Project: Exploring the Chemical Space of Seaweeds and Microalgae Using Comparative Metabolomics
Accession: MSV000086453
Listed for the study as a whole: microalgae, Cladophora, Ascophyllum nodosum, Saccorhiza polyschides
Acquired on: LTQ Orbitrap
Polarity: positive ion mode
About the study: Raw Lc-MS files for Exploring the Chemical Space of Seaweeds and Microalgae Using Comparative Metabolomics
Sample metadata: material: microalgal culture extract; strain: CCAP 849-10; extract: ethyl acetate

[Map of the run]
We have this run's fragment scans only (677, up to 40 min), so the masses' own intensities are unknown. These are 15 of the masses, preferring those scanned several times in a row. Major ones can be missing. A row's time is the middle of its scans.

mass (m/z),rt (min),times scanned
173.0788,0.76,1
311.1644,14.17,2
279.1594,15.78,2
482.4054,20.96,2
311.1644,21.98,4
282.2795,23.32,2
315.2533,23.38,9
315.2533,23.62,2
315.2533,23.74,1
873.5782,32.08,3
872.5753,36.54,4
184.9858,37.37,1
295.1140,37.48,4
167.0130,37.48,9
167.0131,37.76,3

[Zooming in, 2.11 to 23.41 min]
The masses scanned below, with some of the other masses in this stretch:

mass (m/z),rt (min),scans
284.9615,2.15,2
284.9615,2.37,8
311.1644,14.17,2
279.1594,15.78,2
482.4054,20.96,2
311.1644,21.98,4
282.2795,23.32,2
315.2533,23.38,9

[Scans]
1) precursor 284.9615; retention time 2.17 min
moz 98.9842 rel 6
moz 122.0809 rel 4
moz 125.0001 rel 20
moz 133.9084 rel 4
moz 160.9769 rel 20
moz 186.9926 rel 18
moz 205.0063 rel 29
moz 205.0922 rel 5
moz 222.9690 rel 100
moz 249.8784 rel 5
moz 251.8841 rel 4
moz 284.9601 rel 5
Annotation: C6H12Cl3O4P, [M+H]+: Tris(2-chloroethyl) phosphate or an isomer (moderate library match). O=P(OCCCl)(OCCCl)OCCCl. Compound class: Organic acids and derivatives / Organic phosphoric acids and derivatives.

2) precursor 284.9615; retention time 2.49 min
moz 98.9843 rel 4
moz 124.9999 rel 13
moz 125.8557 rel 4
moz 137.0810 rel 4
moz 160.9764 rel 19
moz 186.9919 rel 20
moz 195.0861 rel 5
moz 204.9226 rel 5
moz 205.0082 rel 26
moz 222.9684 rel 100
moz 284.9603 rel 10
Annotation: Formula C6H12Cl3O4P, ion [M+H]+. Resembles Tris(2-chloroethyl) phosphate (O=P(OCCCl)(OCCCl)OCCCl) but not peak for peak; possibly an isomer.

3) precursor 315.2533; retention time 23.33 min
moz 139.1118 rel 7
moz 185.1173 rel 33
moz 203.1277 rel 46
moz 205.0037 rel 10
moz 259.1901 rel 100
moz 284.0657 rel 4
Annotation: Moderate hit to Dibutyl sebacate, C(CCCCCC(=O)OCCCC)CCC(=O)OCCCC; C18H34O4 as [M+H]+. The formula is firmer than the structure.
Peaks: 139.1118 C9H15O+; 185.1173 C10H17O3+; 203.1277 C10H19O4+; 259.1901 C14H27O4+

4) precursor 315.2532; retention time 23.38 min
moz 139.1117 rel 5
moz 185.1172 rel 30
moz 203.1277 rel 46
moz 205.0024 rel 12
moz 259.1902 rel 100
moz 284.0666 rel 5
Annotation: Tentative: Dibutyl sebacate (C18H34O4, [M+H]+), CCCCOC(=O)CCCCCCCCC(=O)OCCCC, or a close isomer. Compound class: Lipids and lipid-like molecules > Fatty Acyls.
Peaks: 139.1117 C9H15O+; 185.1172 C10H17O3+; 203.1277 C10H19O4+; 259.1902 C14H27O4+

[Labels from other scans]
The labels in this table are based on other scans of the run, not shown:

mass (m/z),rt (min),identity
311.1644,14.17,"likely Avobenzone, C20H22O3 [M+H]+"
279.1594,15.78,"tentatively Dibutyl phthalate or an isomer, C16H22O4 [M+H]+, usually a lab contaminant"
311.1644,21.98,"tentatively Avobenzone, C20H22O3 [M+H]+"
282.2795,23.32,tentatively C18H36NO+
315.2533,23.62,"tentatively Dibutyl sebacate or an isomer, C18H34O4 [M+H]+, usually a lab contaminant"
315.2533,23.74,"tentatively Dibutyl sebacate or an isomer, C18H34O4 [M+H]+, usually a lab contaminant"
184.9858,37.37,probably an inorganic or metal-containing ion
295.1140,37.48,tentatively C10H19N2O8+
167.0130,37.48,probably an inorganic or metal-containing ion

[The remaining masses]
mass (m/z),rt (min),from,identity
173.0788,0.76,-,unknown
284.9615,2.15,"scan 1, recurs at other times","tentatively Tris(2-chloroethyl) phosphate or an isomer, C6H12Cl3O4P [M+H]+, usually a lab contaminant (perhaps background, or a peak's tail)"
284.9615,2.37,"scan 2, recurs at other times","tentatively Tris(2-chloroethyl) phosphate or an isomer, C6H12Cl3O4P [M+H]+, usually a lab contaminant (perhaps background, or a peak's tail)"
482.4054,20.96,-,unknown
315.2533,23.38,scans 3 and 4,"tentatively Dibutyl sebacate or an isomer, C18H34O4 [M+H]+, usually a lab contaminant"
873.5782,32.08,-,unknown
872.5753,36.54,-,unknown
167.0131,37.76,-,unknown